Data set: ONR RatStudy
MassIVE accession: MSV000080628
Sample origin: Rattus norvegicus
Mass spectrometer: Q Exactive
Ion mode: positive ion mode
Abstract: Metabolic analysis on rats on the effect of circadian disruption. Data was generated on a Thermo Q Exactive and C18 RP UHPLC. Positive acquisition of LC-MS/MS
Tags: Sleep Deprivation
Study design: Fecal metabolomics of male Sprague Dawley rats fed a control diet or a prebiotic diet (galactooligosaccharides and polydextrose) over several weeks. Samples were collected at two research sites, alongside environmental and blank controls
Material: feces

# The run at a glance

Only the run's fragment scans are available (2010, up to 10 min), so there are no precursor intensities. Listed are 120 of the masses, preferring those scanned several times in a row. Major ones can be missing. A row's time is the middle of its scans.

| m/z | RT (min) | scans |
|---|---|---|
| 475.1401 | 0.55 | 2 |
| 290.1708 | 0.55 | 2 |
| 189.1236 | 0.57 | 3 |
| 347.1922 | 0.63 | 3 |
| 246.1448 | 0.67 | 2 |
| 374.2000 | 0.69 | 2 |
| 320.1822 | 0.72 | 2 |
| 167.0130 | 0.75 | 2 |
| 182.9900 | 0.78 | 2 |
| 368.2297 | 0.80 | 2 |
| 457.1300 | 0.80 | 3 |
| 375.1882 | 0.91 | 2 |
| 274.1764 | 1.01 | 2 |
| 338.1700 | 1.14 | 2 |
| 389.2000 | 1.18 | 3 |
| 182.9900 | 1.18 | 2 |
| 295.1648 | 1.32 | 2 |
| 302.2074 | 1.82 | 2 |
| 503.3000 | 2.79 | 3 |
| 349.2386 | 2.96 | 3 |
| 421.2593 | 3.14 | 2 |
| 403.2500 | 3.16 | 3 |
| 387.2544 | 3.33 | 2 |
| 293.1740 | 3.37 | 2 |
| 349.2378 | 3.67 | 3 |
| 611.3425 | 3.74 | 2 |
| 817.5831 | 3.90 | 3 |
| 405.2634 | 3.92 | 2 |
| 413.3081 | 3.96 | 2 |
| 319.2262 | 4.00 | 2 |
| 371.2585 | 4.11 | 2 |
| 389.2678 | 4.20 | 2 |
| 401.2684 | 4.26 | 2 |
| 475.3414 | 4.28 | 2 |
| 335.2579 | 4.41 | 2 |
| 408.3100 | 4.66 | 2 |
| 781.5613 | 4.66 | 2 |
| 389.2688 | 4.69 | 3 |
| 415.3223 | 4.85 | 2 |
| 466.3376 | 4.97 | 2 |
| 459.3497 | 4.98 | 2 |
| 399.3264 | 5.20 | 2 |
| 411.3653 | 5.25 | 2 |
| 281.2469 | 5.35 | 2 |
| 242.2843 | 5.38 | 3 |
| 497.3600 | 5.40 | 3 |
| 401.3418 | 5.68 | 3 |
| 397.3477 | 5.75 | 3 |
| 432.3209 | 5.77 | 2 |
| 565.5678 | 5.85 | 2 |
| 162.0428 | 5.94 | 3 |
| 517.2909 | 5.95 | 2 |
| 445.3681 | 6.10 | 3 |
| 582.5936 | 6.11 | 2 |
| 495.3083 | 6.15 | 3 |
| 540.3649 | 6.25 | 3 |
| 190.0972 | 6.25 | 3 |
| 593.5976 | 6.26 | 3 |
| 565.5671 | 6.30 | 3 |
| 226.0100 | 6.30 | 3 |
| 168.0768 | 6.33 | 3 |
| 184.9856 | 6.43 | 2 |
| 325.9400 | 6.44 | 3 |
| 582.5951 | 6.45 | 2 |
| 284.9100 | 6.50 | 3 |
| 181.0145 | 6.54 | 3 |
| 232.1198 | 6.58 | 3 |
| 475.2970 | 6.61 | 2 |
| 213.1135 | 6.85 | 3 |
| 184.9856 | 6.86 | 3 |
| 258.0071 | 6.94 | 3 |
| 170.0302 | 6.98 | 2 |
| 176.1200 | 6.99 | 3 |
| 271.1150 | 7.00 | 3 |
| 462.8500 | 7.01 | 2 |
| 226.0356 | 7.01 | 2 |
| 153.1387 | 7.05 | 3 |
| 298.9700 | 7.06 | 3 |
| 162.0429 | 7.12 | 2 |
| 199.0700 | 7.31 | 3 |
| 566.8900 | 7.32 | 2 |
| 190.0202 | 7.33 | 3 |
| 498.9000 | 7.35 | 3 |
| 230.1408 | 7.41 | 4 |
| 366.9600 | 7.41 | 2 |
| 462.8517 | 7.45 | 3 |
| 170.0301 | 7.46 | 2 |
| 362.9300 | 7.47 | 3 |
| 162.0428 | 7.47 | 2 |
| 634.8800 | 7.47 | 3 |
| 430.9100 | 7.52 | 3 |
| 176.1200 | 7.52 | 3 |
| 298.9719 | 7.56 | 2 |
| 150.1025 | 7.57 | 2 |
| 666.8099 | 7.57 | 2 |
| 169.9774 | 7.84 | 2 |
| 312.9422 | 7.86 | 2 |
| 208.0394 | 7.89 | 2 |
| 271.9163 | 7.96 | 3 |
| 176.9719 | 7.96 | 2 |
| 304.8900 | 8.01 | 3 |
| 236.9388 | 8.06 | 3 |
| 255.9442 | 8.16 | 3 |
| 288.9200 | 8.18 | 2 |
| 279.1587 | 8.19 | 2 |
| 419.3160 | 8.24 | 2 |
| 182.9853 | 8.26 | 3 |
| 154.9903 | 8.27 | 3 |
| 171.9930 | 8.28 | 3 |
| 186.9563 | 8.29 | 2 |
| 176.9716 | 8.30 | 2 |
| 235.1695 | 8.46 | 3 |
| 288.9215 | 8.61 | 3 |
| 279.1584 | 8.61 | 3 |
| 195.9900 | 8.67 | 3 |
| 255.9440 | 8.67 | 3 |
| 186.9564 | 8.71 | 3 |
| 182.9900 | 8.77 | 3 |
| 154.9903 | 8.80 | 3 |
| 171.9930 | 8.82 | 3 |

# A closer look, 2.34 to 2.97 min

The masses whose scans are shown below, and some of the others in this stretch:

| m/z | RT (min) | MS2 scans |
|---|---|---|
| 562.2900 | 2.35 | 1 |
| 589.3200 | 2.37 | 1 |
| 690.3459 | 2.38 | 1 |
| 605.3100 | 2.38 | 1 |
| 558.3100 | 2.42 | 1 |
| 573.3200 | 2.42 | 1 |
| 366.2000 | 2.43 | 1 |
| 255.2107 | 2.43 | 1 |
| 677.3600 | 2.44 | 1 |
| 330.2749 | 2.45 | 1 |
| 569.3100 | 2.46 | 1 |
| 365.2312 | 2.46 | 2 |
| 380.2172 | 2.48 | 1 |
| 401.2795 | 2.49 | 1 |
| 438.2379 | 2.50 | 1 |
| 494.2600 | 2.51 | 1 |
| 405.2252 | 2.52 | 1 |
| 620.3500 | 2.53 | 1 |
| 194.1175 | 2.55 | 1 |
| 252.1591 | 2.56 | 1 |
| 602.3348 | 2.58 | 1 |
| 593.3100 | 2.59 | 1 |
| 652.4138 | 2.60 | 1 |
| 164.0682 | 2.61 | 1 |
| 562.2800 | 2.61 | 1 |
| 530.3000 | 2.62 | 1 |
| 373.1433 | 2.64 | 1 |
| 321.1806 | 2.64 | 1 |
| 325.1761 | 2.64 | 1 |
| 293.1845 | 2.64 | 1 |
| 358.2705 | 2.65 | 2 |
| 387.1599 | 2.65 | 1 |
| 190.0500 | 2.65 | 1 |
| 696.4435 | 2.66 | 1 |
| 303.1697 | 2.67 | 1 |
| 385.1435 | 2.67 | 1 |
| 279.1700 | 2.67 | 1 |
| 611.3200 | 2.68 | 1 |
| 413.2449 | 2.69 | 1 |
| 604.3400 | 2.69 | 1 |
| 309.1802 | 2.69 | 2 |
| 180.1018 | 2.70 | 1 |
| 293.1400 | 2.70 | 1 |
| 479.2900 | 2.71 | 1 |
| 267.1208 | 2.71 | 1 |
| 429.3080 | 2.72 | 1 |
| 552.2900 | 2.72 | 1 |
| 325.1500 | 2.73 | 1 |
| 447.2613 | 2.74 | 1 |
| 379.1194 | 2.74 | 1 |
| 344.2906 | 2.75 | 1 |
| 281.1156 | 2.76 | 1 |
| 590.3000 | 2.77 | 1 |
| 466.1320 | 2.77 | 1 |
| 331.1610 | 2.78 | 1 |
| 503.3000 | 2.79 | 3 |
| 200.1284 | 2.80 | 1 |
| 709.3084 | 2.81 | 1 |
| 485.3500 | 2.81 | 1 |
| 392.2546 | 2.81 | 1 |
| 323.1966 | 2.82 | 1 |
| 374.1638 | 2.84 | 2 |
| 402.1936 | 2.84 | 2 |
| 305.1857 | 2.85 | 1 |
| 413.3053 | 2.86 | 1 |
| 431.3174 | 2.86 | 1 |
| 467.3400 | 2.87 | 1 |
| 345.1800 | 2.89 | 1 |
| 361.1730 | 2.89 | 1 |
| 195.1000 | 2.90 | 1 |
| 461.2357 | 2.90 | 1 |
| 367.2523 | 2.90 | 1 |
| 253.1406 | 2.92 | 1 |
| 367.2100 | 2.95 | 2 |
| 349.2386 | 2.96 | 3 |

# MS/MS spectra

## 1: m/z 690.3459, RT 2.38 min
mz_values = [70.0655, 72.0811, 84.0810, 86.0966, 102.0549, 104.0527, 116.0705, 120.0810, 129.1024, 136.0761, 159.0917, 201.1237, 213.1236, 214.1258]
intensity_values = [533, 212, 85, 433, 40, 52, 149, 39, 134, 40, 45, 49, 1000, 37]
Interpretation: Low-mass fragments fit 116.0705 C5H10NO2+, 86.0966 C5H12N+, 84.0810 C5H10N+, 72.0811 C4H10N+, 70.0655 C4H8N+. Often a marker: 86.0966 (leucine or isoleucine immonium), 70.0655 (proline immonium); isomers are possible.

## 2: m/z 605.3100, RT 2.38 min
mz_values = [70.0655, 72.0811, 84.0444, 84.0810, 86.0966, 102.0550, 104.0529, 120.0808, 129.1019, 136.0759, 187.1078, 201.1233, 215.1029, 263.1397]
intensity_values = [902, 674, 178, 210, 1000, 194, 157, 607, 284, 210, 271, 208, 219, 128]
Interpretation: Low-mass fragments fit 120.0808 C8H10N+, 102.0550 C4H8NO2+, 86.0966 C5H12N+, 84.0810 C5H10N+, 84.0444 C4H6NO+, 72.0811 C4H10N+, 70.0655 C4H8N+. Often a marker: 120.0808 (phenylalanine immonium), 86.0966 (leucine or isoleucine immonium), 84.0810 (lysine or pipecolate immonium); isomers are possible.

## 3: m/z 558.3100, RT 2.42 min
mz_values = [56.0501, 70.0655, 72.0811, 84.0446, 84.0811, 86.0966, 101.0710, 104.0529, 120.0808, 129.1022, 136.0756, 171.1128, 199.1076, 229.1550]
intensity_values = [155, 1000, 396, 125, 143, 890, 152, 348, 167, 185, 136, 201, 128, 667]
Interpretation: Low-mass fragments fit 120.0808 C8H10N+, 101.0710 C4H9N2O+, 86.0966 C5H12N+, 84.0811 C5H10N+, 84.0446 C4H6NO+, 72.0811 C4H10N+, 70.0655 C4H8N+, 56.0501 C3H6N+. Often a marker: 120.0808 (phenylalanine immonium), 86.0966 (leucine or isoleucine immonium), 70.0655 (proline immonium); isomers are possible.

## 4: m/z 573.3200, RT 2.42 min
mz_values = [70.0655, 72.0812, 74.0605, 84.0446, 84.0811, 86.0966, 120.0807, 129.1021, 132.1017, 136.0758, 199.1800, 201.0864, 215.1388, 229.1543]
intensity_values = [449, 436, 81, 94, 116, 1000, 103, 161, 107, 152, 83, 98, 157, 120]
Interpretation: Low-mass fragments fit 120.0807 C8H10N+, 86.0966 C5H12N+, 84.0811 C5H10N+, 84.0446 C4H6NO+, 74.0605 C3H8NO+, 72.0812 C4H10N+, 70.0655 C4H8N+. Often a marker: 86.0966 (leucine or isoleucine immonium), 70.0655 (proline immonium); isomers are possible.

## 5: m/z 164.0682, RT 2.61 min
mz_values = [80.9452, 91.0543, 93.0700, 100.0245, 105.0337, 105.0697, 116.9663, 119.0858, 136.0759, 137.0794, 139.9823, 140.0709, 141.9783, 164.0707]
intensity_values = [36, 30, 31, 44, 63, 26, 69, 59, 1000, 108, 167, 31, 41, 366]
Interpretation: C9H10NO2+; most likely C9H9NO2 as [M+H]+. No structure assigned. Confidence 0.89.
Annotated peaks: 105.0337: C7H5O+; 136.0759: C8H10NO+; 164.0707: precursor

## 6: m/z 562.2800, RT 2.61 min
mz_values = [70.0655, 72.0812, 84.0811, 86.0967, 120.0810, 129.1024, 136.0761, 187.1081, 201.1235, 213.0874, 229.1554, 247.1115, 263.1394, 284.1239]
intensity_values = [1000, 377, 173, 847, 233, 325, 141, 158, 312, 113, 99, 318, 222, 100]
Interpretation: Low-mass fragments fit 120.0810 C8H10N+, 86.0967 C5H12N+, 84.0811 C5H10N+, 72.0812 C4H10N+, 70.0655 C4H8N+. Often a marker: 120.0810 (phenylalanine immonium), 86.0967 (leucine or isoleucine immonium), 84.0811 (lysine or pipecolate immonium); isomers are possible.

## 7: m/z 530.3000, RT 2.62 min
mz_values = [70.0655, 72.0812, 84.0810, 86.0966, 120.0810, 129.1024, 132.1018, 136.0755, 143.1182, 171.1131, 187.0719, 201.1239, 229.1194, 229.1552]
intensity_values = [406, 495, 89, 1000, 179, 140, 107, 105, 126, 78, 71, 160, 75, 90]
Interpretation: Low-mass fragments fit 120.0810 C8H10N+, 86.0966 C5H12N+, 84.0810 C5H10N+, 72.0812 C4H10N+, 70.0655 C4H8N+. Often a marker: 120.0810 (phenylalanine immonium), 86.0966 (leucine or isoleucine immonium), 70.0655 (proline immonium); isomers are possible.

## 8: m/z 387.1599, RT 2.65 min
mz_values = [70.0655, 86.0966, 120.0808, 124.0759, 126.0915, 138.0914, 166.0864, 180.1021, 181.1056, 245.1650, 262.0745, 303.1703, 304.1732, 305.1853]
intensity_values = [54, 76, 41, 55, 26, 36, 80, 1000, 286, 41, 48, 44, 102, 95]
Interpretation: Low-mass fragments fit 86.0966 C5H12N+, 70.0655 C4H8N+.

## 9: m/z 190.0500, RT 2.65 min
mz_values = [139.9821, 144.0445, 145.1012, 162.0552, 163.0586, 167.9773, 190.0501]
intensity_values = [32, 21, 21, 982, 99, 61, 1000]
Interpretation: [M+H]+ of C10H7NO3, probably Kynurenic acid, O=C(O)c1cc(=O)c2ccccc2[nH]1. Confidence 0.76. Class: Quinolines and derivatives.
Annotated peaks: 162.0552: C9H8NO2+; 190.0501: precursor
Ranked candidates for C10H7NO3 [M+H]+: Kynurenic acid, O=C(O)c1cc(=O)c2ccccc2[nH]1: 0.76; none of these: 0.24

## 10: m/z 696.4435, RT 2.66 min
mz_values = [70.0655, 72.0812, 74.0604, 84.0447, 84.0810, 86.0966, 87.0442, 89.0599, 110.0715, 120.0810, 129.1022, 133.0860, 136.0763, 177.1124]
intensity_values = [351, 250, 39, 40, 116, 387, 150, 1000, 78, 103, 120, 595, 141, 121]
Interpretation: Best ion formula, uncertain: C30H66NO16+. Confidence 0.67.
Annotated peaks: 87.0442: C4H7O2+; 89.0599: C4H9O2+; 133.0860: C6H13O3+; 177.1124: C8H17O4+

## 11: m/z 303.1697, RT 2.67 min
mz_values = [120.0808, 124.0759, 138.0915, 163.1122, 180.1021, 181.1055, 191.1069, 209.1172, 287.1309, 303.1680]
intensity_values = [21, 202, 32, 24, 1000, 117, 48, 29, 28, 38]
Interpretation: Best ion formula, uncertain: C17H23N2O3+. Confidence 0.53.
Annotated peaks: 124.0759: C7H10NO+; 180.1021: C10H14NO2+; 191.1069: C12H15O2+; 303.1680: precursor

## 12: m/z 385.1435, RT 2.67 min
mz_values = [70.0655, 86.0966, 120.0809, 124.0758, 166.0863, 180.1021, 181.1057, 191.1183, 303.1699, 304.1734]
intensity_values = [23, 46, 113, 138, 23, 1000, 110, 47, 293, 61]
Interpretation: Tentative formulas, best first: C17H25N2O6S+, score 0.21. Low-mass fragments fit 120.0809 C8H10N+.

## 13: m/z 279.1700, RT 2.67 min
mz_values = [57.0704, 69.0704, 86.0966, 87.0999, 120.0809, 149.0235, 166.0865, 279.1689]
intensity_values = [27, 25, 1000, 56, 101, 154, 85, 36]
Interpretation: Tentatively H-Leu-Phe-OH, CC(C)CC(N)C(=O)NC(Cc1ccccc1)C(=O)O or a related isomer (C15H22N2O3, [M+H]+). Confidence 0.51. Class: Carboxylic acids and derivatives.
Annotated peaks: 86.0966: C5H12N+; 120.0809: C8H10N+; 149.0235: C8H5O3+; 166.0865: C9H12NO2+; 279.1689: precursor

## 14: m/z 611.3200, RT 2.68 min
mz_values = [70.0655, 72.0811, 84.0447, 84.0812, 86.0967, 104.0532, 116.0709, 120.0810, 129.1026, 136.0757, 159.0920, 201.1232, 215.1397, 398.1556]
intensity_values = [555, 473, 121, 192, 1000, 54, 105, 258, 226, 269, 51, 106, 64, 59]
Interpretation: Low-mass fragments fit 120.0810 C8H10N+, 116.0709 C5H10NO2+, 86.0967 C5H12N+, 84.0812 C5H10N+, 84.0447 C4H6NO+, 72.0811 C4H10N+, 70.0655 C4H8N+. Often a marker: 120.0810 (phenylalanine immonium), 86.0967 (leucine or isoleucine immonium), 84.0812 (lysine or pipecolate immonium); isomers are possible.

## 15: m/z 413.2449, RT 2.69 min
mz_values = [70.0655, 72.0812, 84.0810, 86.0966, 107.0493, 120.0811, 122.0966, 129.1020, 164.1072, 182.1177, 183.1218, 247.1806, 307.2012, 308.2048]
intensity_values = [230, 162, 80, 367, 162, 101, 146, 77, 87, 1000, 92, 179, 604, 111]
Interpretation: Best ion formula, uncertain: C24H33N2O4+. This scan alone may not settle the call. Confidence 0.73.
Annotated peaks: 70.0655: C4H8N+; 72.0812: C4H10N+; 84.0810: C5H10N+; 86.0966: C5H12N+; 107.0493: C7H7O+; 120.0811: C8H10N+; 122.0966: C8H12N+; 129.1020: C6H13N2O+; 164.1072: C10H14NO+; 182.1177: C10H16NO2+; 247.1806: C15H23N2O+; 307.2012: C17H27N2O3+

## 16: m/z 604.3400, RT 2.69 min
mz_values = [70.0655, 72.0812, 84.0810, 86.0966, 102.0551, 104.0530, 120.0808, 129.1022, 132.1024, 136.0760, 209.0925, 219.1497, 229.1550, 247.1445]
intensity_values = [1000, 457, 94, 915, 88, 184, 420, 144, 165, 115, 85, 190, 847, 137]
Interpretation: Low-mass fragments fit 120.0808 C8H10N+, 102.0551 C4H8NO2+, 86.0966 C5H12N+, 84.0810 C5H10N+, 72.0812 C4H10N+, 70.0655 C4H8N+. Often a marker: 120.0808 (phenylalanine immonium), 86.0966 (leucine or isoleucine immonium), 70.0655 (proline immonium); isomers are possible.

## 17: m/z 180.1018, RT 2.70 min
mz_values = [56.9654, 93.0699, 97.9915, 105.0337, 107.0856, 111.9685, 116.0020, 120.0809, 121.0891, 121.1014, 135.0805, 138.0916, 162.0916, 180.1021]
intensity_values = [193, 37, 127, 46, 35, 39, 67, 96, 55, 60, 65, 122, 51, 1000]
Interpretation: Composition C10H14NO2+; not identified further. Confidence 0.99.
Annotated peaks: 93.0699: C7H9+; 105.0337: C7H5O+; 107.0856: C8H11+; 120.0809: C8H10N+; 121.0891: C8H11N+•; 121.1014: C9H13+; 135.0805: C9H11O+; 138.0916: C8H12NO+; 162.0916: C10H12NO+; 180.1021: precursor

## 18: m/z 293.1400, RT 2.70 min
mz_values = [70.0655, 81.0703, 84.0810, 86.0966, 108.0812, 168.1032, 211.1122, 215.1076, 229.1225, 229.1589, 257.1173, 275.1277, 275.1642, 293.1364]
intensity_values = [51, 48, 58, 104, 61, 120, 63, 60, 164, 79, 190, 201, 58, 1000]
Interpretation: Low-mass fragments fit 168.1032 C9H14NO2+, 108.0812 C7H10N+, 86.0966 C5H12N+, 84.0810 C5H10N+, 81.0703 C6H9+, 70.0655 C4H8N+. Often a marker: 86.0966 (leucine or isoleucine immonium), 84.0810 (lysine or pipecolate immonium), 70.0655 (proline immonium); isomers are possible.

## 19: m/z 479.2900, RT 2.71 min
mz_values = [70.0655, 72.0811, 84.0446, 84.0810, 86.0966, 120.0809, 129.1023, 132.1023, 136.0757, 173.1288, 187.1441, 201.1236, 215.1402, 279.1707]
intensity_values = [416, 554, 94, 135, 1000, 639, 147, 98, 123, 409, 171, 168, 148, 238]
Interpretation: Best ion formula, uncertain: C24H39N4O6+. This scan alone may not settle the call. Confidence 0.65.
Annotated peaks: 70.0655: C4H8N+; 72.0811: C4H10N+; 84.0446: C4H6NO+; 84.0810: C5H10N+; 86.0966: C5H12N+; 120.0809: C8H10N+; 129.1023: C6H13N2O+; 132.1023: C6H14NO2+; 136.0757: C8H10NO+; 173.1288: C8H17N2O2+; 187.1441: C9H19N2O2+; 201.1236: C9H17N2O3+; 215.1402: C10H19N2O3+; 279.1707: C15H23N2O3+

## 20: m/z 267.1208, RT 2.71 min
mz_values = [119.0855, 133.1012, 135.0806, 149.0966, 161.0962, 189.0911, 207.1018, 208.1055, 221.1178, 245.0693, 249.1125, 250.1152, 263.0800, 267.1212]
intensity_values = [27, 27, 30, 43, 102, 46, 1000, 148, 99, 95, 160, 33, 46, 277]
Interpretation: Best ion formula, uncertain: C12H20NaO5+. This scan alone may not settle the call. Confidence 0.79.
Annotated peaks: 149.0966: C10H13O+; 161.0962: C11H13O+; 189.0911: C12H13O2+; 207.1018: C12H15O3+; 267.1212: precursor

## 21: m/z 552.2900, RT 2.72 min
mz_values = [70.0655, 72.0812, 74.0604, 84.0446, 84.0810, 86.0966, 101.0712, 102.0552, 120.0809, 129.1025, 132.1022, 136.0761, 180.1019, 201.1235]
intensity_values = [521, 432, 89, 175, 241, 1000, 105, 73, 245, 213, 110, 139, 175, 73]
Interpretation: Low-mass fragments fit 120.0809 C8H10N+, 102.0552 C4H8NO2+, 101.0712 C4H9N2O+, 86.0966 C5H12N+, 84.0810 C5H10N+, 84.0446 C4H6NO+, 74.0604 C3H8NO+, 72.0812 C4H10N+, 70.0655 C4H8N+. Often a marker: 120.0809 (phenylalanine immonium), 86.0966 (leucine or isoleucine immonium), 84.0810 (lysine or pipecolate immonium); isomers are possible.

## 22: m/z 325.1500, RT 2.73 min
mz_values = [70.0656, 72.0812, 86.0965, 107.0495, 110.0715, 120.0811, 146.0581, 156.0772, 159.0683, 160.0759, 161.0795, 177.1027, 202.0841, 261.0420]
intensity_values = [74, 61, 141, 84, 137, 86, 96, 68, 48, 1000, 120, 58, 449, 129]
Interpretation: Low-mass fragments fit 120.0811 C8H10N+, 86.0965 C5H12N+, 72.0812 C4H10N+, 70.0656 C4H8N+.

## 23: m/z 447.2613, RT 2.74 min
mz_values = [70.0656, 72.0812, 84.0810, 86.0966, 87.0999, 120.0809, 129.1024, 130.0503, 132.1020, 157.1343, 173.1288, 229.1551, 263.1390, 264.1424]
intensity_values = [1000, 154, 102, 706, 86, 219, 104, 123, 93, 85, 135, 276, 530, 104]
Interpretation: C23H35N4O5+; most likely C23H34N4O5 as [M+H]+. No structure assigned. Confidence 0.77.
Annotated peaks: 70.0656: C4H8N+; 72.0812: C4H10N+; 84.0810: C5H10N+; 86.0966: C5H12N+; 120.0809: C8H10N+; 129.1024: C6H13N2O+; 130.0503: C5H8NO3+; 132.1020: C6H14NO2+; 157.1343: C8H17N2O+; 173.1288: C8H17N2O2+; 229.1551: C11H21N2O3+; 263.1390: C14H19N2O3+

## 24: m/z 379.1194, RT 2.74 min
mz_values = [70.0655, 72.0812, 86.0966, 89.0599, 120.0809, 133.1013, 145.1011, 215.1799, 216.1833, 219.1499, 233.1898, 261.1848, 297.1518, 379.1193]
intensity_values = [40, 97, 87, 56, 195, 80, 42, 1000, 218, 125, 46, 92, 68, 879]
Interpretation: Low-mass fragments fit 133.1013 C10H13+, 120.0809 C8H10N+, 89.0599 C4H9O2+, 86.0966 C5H12N+, 72.0812 C4H10N+. Often a marker: 120.0809 (phenylalanine immonium); isomers are possible.

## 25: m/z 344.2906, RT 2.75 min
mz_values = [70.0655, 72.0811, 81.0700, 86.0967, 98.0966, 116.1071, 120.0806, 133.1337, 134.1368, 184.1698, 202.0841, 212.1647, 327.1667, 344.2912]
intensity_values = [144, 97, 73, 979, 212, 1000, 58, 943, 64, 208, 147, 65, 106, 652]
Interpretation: C18H38N3O3+; most likely C18H37N3O3 as [M+H]+. No structure assigned. Confidence 0.90. Class: Carboxylic acids and derivatives.
Annotated peaks: 70.0655: C4H8N+; 72.0811: C4H10N+; 81.0700: C6H9+; 86.0967: C5H12N+; 98.0966: C6H12N+; 116.1071: C6H14NO+; 120.0806: C8H10N+; 133.1337: C6H17N2O+; 184.1698: C11H22NO+; 212.1647: C12H22NO2+; 344.2912: precursor

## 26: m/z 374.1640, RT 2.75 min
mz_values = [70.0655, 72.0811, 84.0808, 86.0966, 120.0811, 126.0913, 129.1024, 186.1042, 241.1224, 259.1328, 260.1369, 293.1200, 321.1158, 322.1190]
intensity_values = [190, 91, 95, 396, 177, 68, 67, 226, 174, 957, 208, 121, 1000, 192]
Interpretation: Composition C17H28NO6S+; not identified further. Confidence 0.95.
Annotated peaks: 186.1042: C13H14O+•; 241.1224: C16H17O2+; 259.1328: C16H19O3+; 293.1200: C16H21O3S+; 321.1158: C17H21O4S+

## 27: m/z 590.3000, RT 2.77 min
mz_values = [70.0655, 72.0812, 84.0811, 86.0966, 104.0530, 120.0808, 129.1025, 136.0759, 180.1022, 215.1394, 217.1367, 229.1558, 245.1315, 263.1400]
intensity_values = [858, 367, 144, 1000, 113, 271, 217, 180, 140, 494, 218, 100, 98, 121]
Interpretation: Low-mass fragments fit 120.0808 C8H10N+, 86.0966 C5H12N+, 84.0811 C5H10N+, 72.0812 C4H10N+, 70.0655 C4H8N+. Often a marker: 120.0808 (phenylalanine immonium), 86.0966 (leucine or isoleucine immonium), 70.0655 (proline immonium); isomers are possible.

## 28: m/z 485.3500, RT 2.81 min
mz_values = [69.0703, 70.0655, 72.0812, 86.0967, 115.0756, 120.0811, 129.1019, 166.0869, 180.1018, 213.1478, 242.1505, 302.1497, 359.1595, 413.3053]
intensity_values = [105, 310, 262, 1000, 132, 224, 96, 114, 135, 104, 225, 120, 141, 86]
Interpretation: Low-mass fragments fit 120.0811 C8H10N+, 86.0967 C5H12N+, 72.0812 C4H10N+, 70.0655 C4H8N+, 69.0703 C5H9+. Often a marker: 120.0811 (phenylalanine immonium), 86.0967 (leucine or isoleucine immonium), 70.0655 (proline immonium); isomers are possible.

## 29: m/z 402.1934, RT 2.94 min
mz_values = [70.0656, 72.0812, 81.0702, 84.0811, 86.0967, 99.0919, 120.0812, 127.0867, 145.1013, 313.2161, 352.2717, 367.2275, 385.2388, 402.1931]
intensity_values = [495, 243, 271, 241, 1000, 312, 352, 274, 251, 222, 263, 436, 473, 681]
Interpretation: Low-mass fragments fit 145.1013 C11H13+, 120.0812 C8H10N+, 99.0919 C5H11N2+, 86.0967 C5H12N+, 84.0811 C5H10N+, 81.0702 C6H9+, 72.0812 C4H10N+, 70.0656 C4H8N+. Often a marker: 120.0812 (phenylalanine immonium), 86.0967 (leucine or isoleucine immonium), 84.0811 (lysine or pipecolate immonium); isomers are possible.

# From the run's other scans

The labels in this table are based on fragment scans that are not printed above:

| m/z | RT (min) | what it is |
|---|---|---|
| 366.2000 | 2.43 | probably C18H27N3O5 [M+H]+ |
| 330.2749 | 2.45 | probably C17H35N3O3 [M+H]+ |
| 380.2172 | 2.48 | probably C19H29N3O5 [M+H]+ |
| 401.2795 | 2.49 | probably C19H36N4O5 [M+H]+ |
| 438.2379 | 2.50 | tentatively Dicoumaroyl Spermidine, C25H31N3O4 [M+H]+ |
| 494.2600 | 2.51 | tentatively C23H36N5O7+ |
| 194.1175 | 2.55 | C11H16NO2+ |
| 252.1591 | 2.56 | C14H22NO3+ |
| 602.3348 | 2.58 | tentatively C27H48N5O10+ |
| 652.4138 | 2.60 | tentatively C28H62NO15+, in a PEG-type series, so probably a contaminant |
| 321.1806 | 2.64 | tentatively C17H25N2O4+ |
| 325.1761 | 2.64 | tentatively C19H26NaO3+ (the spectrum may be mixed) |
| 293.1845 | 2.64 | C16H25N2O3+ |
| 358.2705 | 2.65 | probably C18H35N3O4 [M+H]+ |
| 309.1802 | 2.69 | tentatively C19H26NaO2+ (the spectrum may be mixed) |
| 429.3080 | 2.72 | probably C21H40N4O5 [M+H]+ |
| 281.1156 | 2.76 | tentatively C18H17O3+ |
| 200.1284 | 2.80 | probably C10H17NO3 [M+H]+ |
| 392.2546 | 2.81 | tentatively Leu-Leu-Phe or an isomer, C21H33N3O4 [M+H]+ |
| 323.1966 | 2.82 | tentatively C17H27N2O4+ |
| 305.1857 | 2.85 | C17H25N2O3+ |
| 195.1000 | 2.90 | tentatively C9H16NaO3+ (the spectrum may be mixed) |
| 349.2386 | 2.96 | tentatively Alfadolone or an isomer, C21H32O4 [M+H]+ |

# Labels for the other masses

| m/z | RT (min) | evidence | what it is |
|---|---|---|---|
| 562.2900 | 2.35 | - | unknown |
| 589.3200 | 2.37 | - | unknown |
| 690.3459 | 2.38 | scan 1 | unknown |
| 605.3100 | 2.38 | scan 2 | unknown |
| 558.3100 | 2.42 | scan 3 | unknown |
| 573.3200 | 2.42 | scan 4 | unknown |
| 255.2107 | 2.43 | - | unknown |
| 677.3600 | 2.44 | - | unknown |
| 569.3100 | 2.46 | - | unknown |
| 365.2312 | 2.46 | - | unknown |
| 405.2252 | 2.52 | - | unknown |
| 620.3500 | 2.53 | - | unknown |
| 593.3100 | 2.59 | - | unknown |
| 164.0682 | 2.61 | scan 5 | probably C9H9NO2 [M+H]+ |
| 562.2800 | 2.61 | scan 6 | unknown |
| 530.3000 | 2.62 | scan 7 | unknown |
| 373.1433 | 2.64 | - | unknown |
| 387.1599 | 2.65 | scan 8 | unknown |
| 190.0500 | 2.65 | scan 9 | likely Kynurenic acid, C10H7NO3 [M+H]+ |
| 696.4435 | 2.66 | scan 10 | tentatively C30H66NO16+, in a PEG-type series, so probably a contaminant |
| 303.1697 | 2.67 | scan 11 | tentatively C17H23N2O3+ |
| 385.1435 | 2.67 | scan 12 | unknown |
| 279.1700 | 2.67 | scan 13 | tentatively H-Leu-Phe-OH or an isomer, C15H22N2O3 [M+H]+ |
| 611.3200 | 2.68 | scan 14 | unknown |
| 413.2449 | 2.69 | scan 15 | tentatively C24H33N2O4+ |
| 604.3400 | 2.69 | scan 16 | unknown |
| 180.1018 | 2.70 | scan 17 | C10H14NO2+ |
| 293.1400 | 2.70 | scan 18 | unknown |
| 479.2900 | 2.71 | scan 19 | tentatively C24H39N4O6+ |
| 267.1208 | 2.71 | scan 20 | tentatively C12H20NaO5+ |
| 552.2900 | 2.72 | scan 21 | unknown |
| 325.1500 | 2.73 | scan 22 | unknown |
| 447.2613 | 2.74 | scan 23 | probably C23H34N4O5 [M+H]+ |
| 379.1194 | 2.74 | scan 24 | unknown |
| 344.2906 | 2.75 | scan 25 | probably C18H37N3O3 [M+H]+ |
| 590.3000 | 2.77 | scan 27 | unknown |
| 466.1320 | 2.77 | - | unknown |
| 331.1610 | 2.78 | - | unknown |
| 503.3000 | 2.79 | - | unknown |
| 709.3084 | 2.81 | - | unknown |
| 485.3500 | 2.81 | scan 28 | unknown |
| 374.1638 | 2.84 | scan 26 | C17H28NO6S+ |
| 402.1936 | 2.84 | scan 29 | unknown |
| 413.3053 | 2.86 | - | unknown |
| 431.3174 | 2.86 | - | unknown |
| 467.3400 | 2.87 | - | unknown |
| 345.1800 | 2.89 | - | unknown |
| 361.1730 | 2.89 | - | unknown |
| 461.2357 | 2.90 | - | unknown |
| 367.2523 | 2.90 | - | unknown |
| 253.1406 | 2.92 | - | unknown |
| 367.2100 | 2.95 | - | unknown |